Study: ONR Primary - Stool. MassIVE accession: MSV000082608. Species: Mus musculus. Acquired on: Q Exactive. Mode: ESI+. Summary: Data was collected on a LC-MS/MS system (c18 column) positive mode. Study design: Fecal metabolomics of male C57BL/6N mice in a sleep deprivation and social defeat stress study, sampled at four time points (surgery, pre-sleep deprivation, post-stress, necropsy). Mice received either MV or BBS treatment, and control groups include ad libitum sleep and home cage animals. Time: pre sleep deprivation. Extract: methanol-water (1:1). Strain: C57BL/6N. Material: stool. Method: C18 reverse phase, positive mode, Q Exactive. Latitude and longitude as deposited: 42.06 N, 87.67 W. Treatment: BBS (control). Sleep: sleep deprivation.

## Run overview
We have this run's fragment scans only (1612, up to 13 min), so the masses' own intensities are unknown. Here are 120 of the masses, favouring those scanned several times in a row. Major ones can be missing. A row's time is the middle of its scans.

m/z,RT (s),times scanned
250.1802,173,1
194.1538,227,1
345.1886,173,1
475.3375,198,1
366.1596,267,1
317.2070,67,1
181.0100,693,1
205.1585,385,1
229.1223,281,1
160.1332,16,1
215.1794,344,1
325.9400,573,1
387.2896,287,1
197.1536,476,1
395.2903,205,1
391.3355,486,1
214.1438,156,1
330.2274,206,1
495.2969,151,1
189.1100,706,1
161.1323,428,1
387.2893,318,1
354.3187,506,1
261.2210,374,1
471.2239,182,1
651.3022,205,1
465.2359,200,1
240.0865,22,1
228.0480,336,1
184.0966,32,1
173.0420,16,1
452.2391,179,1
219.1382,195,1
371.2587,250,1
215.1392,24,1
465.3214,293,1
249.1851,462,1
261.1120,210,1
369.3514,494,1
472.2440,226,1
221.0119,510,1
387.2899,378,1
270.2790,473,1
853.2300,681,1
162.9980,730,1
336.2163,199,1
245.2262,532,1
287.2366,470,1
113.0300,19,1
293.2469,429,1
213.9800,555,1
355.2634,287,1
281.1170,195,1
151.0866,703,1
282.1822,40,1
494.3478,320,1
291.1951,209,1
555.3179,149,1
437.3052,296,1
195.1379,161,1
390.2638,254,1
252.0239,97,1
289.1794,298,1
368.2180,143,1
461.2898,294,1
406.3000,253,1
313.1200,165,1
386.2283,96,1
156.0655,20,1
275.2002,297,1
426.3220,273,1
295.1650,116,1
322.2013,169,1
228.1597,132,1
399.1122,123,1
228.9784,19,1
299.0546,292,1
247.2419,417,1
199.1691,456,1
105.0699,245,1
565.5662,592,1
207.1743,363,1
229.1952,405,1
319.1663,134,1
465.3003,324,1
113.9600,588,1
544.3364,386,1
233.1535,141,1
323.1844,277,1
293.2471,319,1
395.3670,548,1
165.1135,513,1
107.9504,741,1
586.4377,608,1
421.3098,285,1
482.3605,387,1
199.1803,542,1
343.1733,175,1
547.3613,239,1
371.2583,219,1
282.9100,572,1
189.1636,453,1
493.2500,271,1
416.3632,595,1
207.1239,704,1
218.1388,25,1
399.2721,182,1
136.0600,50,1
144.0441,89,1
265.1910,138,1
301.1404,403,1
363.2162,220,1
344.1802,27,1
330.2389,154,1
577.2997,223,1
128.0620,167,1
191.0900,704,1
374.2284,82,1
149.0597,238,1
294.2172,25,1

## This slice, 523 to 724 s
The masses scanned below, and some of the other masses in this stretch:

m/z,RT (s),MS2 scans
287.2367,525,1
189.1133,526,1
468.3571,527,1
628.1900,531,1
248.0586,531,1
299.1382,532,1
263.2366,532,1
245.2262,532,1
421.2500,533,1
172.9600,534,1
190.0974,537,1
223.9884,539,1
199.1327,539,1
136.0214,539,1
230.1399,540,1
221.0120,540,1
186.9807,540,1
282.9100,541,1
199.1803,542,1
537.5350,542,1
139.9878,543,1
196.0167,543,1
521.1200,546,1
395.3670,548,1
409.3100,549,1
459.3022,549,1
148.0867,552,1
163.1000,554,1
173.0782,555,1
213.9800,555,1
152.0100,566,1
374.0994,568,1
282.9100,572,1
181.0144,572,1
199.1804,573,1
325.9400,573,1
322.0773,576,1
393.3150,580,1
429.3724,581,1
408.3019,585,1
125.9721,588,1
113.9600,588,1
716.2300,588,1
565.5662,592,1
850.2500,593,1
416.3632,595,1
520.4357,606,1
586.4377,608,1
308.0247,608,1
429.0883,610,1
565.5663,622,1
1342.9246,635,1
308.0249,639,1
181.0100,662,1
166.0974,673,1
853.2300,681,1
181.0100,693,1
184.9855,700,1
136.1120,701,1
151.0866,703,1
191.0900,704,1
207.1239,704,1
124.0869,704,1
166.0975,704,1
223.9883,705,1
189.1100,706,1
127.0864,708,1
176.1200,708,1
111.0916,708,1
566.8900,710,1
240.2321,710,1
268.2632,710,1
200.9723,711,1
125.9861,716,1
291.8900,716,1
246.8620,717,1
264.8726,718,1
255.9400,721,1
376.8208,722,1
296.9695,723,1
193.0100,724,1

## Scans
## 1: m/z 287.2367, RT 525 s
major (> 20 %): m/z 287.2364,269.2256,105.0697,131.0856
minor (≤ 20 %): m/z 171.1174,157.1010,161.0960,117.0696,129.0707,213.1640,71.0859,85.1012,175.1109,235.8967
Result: The ion is C20H31O+. (p = 1.00).
Peaks: 71.0859 C5H11+; 85.1012 C6H13+; 105.0697 C8H9+; 117.0696 C9H9+; 129.0707 C10H9+; 131.0856 C10H11+; 157.1010 C12H13+; 161.0960 C11H13O+; 171.1174 C13H15+; 175.1109 C12H15O+; 213.1640 C16H21+ (C4H10O lost); 269.2256 C20H29+ (H2O lost); 287.2364 precursor

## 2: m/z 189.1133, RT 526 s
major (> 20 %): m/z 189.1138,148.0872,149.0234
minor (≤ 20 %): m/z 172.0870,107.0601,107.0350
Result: The ion is C10H13N4+. (p = 1.00).
Peaks: 107.0350 C4H3N4+ (C6H10 lost); 107.0601 C6H7N2+ (C4H6N2 lost); 148.0872 C8H10N3+ (C2H3N lost); 172.0870 C10H10N3+ (NH3 lost); 189.1138 precursor

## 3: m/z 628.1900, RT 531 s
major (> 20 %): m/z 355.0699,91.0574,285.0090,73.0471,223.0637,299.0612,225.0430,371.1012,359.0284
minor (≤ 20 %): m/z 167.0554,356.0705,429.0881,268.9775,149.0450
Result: Likely siloxane background ion. (p = 0.95)

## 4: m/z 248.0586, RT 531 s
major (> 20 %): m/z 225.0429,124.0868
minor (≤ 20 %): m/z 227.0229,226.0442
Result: Likely siloxane background ion. (p = 0.95)

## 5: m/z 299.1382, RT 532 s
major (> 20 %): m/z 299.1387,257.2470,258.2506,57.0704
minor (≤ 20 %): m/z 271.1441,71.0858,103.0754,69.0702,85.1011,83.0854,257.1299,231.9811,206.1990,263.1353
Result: The ion is C17H19N2O3+. A better scan would help confirm this.

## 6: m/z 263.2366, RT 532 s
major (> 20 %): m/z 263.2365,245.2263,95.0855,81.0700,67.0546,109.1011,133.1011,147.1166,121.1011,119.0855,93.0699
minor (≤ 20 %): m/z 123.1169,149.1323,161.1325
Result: The ion is C18H31O+. (p = 1.00).
Peaks: 67.0546 C5H7+; 81.0700 C6H9+; 93.0699 C7H9+; 95.0855 C7H11+; 109.1011 C8H13+; 119.0855 C9H11+; 121.1011 C9H13+; 123.1169 C9H15+; 133.1011 C10H13+; 147.1166 C11H15+; 149.1323 C11H17+; 161.1325 C12H17+; 245.2263 C18H29+ (H2O lost); 263.2365 precursor

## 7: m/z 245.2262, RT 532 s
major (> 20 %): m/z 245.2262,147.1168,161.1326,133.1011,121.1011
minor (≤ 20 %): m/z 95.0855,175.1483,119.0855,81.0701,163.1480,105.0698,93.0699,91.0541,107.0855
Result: The ion is C18H29+. (p = 1.00).
Peaks: 81.0701 C6H9+; 91.0541 C7H7+; 93.0699 C7H9+; 95.0855 C7H11+; 105.0698 C8H9+; 107.0855 C8H11+; 119.0855 C9H11+; 121.1011 C9H13+; 133.1011 C10H13+; 147.1168 C11H15+ (C7H14 lost); 161.1326 C12H17+ (C6H12 lost); 163.1480 C12H19+ (C6H10 lost); 175.1483 C13H19+ (C5H10 lost); 245.2262 precursor

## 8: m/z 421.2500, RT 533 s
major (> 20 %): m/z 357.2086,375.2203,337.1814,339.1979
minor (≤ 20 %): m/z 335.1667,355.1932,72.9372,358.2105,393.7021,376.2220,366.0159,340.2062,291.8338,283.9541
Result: Formula candidates: C26H33N2O3+, score 0.15.

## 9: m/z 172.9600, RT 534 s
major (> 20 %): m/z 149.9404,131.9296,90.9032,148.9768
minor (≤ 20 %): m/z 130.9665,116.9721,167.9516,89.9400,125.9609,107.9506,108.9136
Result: Likely inorganic or metal-containing ion. (p = 0.80)

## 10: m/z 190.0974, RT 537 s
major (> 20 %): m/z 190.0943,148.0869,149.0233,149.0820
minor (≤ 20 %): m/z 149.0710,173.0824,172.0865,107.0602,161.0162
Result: Mass differences fit H2O to 172.0865, C2H2O to 148.0869. By mass alone: 172.0865 C10H10N3+, 149.0820 C7H9N4+, 148.0869 C8H10N3+, 107.0602 C6H7N2+.

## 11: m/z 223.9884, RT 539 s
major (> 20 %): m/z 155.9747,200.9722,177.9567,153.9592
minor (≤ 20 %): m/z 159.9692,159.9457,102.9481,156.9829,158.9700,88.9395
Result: Likely inorganic or metal-containing ion. (p = 0.80)

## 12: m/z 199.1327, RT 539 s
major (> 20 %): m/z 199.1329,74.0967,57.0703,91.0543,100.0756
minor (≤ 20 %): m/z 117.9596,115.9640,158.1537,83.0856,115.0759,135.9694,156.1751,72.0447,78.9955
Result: Ion formula probably C11H19O3+. This spectrum alone may not be enough to confirm it.

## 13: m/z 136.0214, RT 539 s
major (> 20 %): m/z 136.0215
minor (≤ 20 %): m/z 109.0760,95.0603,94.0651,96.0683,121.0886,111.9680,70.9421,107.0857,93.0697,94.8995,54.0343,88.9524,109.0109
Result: Ion formula probably C7H6NS+. A better scan would help confirm this.

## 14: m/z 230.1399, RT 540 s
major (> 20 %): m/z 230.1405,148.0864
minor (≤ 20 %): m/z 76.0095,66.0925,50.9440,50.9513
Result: C12H16N5+; most likely C12H15N5 as [M+H]+. No structure assigned. A better scan would help confirm this. (p = 0.87).
Candidates for C12H15N5 [M+H]+, with the chance of each: Cc1cc(Nc2cc(C)nc(C)n2)nc(C)n1 29%; other 71%
Peaks: 148.0864 C8H10N3+ (C4H6N2 lost); 230.1405 precursor

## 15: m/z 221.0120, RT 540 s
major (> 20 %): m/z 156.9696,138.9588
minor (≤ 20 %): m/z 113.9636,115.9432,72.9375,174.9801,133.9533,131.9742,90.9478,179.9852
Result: Likely inorganic or metal-containing ion. (p = 0.80)

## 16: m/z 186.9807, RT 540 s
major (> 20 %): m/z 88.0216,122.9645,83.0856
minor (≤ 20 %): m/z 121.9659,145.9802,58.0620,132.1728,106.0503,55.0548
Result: Mass differences fit CH2O2 + H2O to 122.9645.

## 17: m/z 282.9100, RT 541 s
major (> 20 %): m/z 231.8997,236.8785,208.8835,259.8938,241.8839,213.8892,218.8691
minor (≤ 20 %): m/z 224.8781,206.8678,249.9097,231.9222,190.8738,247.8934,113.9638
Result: Likely inorganic or metal-containing ion. (p = 0.80)

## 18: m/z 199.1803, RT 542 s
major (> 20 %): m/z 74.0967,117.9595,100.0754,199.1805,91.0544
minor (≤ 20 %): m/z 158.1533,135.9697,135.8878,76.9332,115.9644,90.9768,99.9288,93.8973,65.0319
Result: C11H23N2O+; most likely C11H22N2O as [M+H]+. No structure assigned. (p = 0.95).
Candidates for C11H22N2O [M+H]+, with the chance of each: 3-cyclohexyl-1,1-diethylurea, CCN(CC)C(=O)NC1CCCCC1 38%; other 62%
Peaks: 74.0967 C4H12N+; 91.0544 C7H7+; 100.0754 C5H10NO+ (C6H13N lost); 158.1533 C9H20NO+ (C2H3N lost); 199.1805 precursor

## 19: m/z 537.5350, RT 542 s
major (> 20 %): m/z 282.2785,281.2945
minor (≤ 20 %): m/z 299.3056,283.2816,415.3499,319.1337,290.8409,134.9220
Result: Tentatively N-[2-(hexadecanoylamino)ethyl]hexadecanamide, CCCCCCCCCCCCCCCC(=O)NCCNC(=O)CCCCCCCCCCCCCCC or a related isomer (C34H68N2O2, [M+H]+). (p = 0.68).
Peaks: 281.2945 C18H37N2+; 282.2785 C18H36NO+; 299.3056 C18H39N2O+

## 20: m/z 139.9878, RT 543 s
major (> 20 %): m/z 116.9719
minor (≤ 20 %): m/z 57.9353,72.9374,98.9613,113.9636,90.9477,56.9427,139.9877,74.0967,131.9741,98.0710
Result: Probably not a sample metabolite as such: nickel adduct ion, NiC4H6N2+. (p = 0.60)

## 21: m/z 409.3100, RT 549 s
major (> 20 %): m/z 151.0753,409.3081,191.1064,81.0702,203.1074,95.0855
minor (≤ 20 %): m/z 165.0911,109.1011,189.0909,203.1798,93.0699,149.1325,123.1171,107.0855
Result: The ion is C28H41O2+. (p = 0.99).
Candidates for C28H42O3 [M+H-H2O]+, with the chance of each: 13'-Hydroxy-gamma-tocotrienol, CC(=CCCC(C)=CCCC(C)=CCCC1(C)CCc2cc(O)c(C)c(C)c2O1)CO 13%; other 87%
Peaks: 81.0702 C6H9+; 93.0699 C7H9+; 95.0855 C7H11+; 107.0855 C8H11+; 109.1011 C8H13+; 123.1171 C9H15+; 149.1325 C11H17+; 151.0753 C9H11O2+; 165.0911 C10H13O2+; 189.0909 C12H13O2+; 191.1064 C12H15O2+; 203.1074 C13H15O2+; 203.1798 C15H23+; 409.3081 precursor

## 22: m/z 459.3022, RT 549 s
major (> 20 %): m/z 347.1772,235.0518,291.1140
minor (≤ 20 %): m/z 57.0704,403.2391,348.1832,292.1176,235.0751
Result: C28H44O3P+; most likely C28H43O3P as [M+H]+. No structure assigned. (p = 0.91).
Candidates for C28H43O3P [M+H]+, with the chance of each: bis(2,4-ditert-butylphenyl) hydrogen phosphite, CC(C)(C)c1ccc(OP(O)Oc2ccc(C(C)(C)C)cc2C(C)(C)C)c(C(C)(C)C)c1 49%; bis(3,5-ditert-butylphenyl) hydrogen phosphite, CC(C)(C)c1cc(OP(O)Oc2cc(C(C)(C)C)cc(C(C)(C)C)c2)cc(C(C)(C)C)c1 3%; bis(3,4-ditert-butylphenyl) hydrogen phosphite, CC(C)(C)c1ccc(OP(O)Oc2ccc(C(C)(C)C)c(C(C)(C)C)c2)cc1C(C)(C)C 3%; other 45%
Peaks: 57.0704 C4H9+; 235.0518 C12H12O3P+; 291.1140 C16H20O3P+; 347.1772 C20H28O3P+; 403.2391 C24H36O3P+ (C4H8 lost)

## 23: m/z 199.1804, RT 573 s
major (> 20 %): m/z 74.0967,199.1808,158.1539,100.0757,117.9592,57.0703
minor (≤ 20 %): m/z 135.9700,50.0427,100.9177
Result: The ion is C11H23N2O+. (p = 1.00). Class: Organic carbonic acids and derivatives.
Peaks: 57.0703 C4H9+; 74.0967 C4H12N+; 100.0757 C5H10NO+ (C6H13N lost); 158.1539 C9H20NO+ (C2H3N lost); 199.1808 precursor

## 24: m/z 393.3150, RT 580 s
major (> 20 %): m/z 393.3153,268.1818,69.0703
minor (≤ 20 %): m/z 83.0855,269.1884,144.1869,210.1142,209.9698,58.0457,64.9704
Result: The ion is C28H41O+. (p = 0.91).
Candidates for C28H40O [M+H]+, with the chance of each: CC(C)C(C)C=CC(C)C1CC=C2C3=C(CCC21C)C1(C)CCC(=O)C=C1CC3 (in silico) 10%; other 90%
Peaks: 69.0703 C5H9+; 83.0855 C6H11+; 268.1818 C19H24O+•; 393.3153 precursor

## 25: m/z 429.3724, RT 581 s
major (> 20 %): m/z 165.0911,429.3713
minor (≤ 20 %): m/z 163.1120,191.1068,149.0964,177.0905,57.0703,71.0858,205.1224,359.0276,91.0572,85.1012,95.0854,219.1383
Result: The ion is C29H49O2+. (p = 0.98).
Candidates for C29H48O2 [M+H]+, with the chance of each: Cc1c(C)c2c(c(C)c1O)CCC(C)(C=CCC(C)CCCC(C)CCCC(C)C)O2 26%; other 74%
Peaks: 57.0703 C4H9+; 71.0858 C5H11+; 85.1012 C6H13+; 95.0854 C7H11+; 149.0964 C10H13O+; 163.1120 C11H15O+; 165.0911 C10H13O2+; 177.0905 C11H13O2+; 191.1068 C12H15O2+; 205.1224 C13H17O2+; 219.1383 C14H19O2+; 429.3713 precursor

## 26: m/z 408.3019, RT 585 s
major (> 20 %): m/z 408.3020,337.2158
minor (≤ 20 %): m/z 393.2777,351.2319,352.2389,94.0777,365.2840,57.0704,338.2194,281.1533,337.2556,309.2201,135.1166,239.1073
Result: Formula candidates: C26H38N3O+, score 0.13. Mass differences fit C4H8 to 352.2389. By mass alone: 57.0704 C4H9+.

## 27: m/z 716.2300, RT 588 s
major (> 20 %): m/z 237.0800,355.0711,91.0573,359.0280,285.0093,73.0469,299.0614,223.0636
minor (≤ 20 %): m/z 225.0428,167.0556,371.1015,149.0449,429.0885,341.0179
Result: Likely siloxane background ion. (p = 0.95)

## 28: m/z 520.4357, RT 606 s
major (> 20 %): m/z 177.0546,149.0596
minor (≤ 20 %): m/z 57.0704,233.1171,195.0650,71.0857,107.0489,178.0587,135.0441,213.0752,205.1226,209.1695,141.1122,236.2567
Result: C32H58NO4+; most likely C32H54O4 as [M+NH4]+. No structure assigned. (p = 0.98).
Peaks: 57.0704 C4H9+; 71.0857 C5H11+; 107.0489 C7H7O+; 149.0596 C9H9O2+; 177.0546 C10H9O3+; 195.0650 C10H11O4+; 233.1171 C14H17O3+

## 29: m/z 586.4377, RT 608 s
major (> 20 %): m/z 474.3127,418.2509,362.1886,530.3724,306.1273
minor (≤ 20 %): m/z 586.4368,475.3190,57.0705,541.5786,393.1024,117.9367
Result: C36H61NO3P+; most likely C36H60NO3P as [M+H]+. No structure assigned. (p = 0.82).
Candidates for C36H60NO3P [M+H]+, with the chance of each: CCCCN(CCCC)P(=O)(Oc1ccc(C(C)(C)C)cc1C(C)(C)C)Oc1ccc(C(C)(C)C)cc1C(C)(C)C (in silico) 11%; CC(C)(C)c1cc(C(C)(C)C)c(OP(N)(=O)Oc2c(C(C)(C)C)cc(C(C)(C)C)cc2C(C)(C)C)c(C(C)(C)C)c1 (in silico) 3%; other 86%
Peaks: 57.0705 C4H9+; 362.1886 C20H29NO3P+; 418.2509 C24H37NO3P+; 474.3127 C28H45NO3P+; 586.4368 precursor

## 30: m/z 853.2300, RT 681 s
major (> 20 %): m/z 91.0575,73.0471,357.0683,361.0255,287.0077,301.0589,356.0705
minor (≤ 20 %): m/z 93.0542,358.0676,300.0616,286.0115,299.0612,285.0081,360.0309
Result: By mass alone: 93.0542 C3H9O3+.

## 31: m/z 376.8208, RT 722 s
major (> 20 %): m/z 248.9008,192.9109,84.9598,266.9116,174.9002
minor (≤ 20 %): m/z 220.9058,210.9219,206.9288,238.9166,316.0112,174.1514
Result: Likely inorganic or metal-containing ion. (p = 0.80)

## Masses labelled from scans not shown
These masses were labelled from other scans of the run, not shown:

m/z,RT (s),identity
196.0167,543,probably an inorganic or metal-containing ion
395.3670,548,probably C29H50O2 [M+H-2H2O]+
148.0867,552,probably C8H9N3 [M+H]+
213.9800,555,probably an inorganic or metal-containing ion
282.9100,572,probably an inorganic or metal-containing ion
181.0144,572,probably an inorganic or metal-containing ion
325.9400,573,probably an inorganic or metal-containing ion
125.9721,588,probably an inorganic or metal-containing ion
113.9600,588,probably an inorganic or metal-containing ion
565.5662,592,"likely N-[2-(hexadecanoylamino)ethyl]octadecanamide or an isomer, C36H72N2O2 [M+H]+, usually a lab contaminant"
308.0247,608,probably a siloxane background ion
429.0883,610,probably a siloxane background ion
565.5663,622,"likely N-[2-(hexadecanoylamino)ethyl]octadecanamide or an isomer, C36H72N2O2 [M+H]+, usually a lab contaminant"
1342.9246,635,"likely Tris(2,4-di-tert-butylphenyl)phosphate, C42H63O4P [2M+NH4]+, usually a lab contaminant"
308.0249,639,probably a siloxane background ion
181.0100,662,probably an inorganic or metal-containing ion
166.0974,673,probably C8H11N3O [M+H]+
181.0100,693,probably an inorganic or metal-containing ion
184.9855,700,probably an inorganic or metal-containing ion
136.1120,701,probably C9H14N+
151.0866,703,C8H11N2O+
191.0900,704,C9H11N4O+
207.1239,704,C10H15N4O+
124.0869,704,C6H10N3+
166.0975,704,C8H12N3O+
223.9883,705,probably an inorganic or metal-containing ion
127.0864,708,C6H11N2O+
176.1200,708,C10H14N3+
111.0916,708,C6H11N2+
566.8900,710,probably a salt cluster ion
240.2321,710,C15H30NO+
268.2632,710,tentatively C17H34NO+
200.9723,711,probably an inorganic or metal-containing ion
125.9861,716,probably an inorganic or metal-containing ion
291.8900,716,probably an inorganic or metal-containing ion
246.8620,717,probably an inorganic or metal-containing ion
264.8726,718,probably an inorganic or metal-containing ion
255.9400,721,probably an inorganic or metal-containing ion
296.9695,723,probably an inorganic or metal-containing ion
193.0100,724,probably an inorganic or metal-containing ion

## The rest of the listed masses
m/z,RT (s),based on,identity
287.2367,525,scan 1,C20H31O+
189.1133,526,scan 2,C10H13N4+
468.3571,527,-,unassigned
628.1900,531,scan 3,probably a siloxane background ion
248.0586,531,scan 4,probably a siloxane background ion
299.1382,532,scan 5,probably C17H19N2O3+
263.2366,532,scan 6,C18H31O+
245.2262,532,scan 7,C18H29+
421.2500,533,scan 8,unassigned
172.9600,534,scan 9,probably an inorganic or metal-containing ion
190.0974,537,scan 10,unassigned
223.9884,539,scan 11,probably an inorganic or metal-containing ion
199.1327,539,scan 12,tentatively C11H19O3+
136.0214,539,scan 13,tentatively C7H6NS+
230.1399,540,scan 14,probably C12H15N5 [M+H]+
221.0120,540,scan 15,probably an inorganic or metal-containing ion
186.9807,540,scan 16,unassigned
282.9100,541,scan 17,probably an inorganic or metal-containing ion
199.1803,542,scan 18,probably C11H22N2O [M+H]+
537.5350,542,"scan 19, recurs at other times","tentatively N-[2-(hexadecanoylamino)ethyl]hexadecanamide or an isomer, C34H68N2O2 [M+H]+, usually a lab contaminant (perhaps background, or a peak's tail)"
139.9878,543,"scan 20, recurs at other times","probably a nickel adduct ion (perhaps background, or a peak's tail)"
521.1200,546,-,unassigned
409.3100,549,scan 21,C28H41O2+
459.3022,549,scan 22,probably C28H43O3P [M+H]+
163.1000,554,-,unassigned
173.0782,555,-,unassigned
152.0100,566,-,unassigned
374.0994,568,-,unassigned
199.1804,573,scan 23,C11H23N2O+
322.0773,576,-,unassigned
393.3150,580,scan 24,C28H41O+
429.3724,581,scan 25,C29H49O2+
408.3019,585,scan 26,unassigned
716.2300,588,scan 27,probably a siloxane background ion
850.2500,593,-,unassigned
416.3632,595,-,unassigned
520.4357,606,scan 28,probably C32H54O4 [M+NH4]+
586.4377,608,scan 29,probably C36H60NO3P [M+H]+
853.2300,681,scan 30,unassigned
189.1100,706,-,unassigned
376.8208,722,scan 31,probably an inorganic or metal-containing ion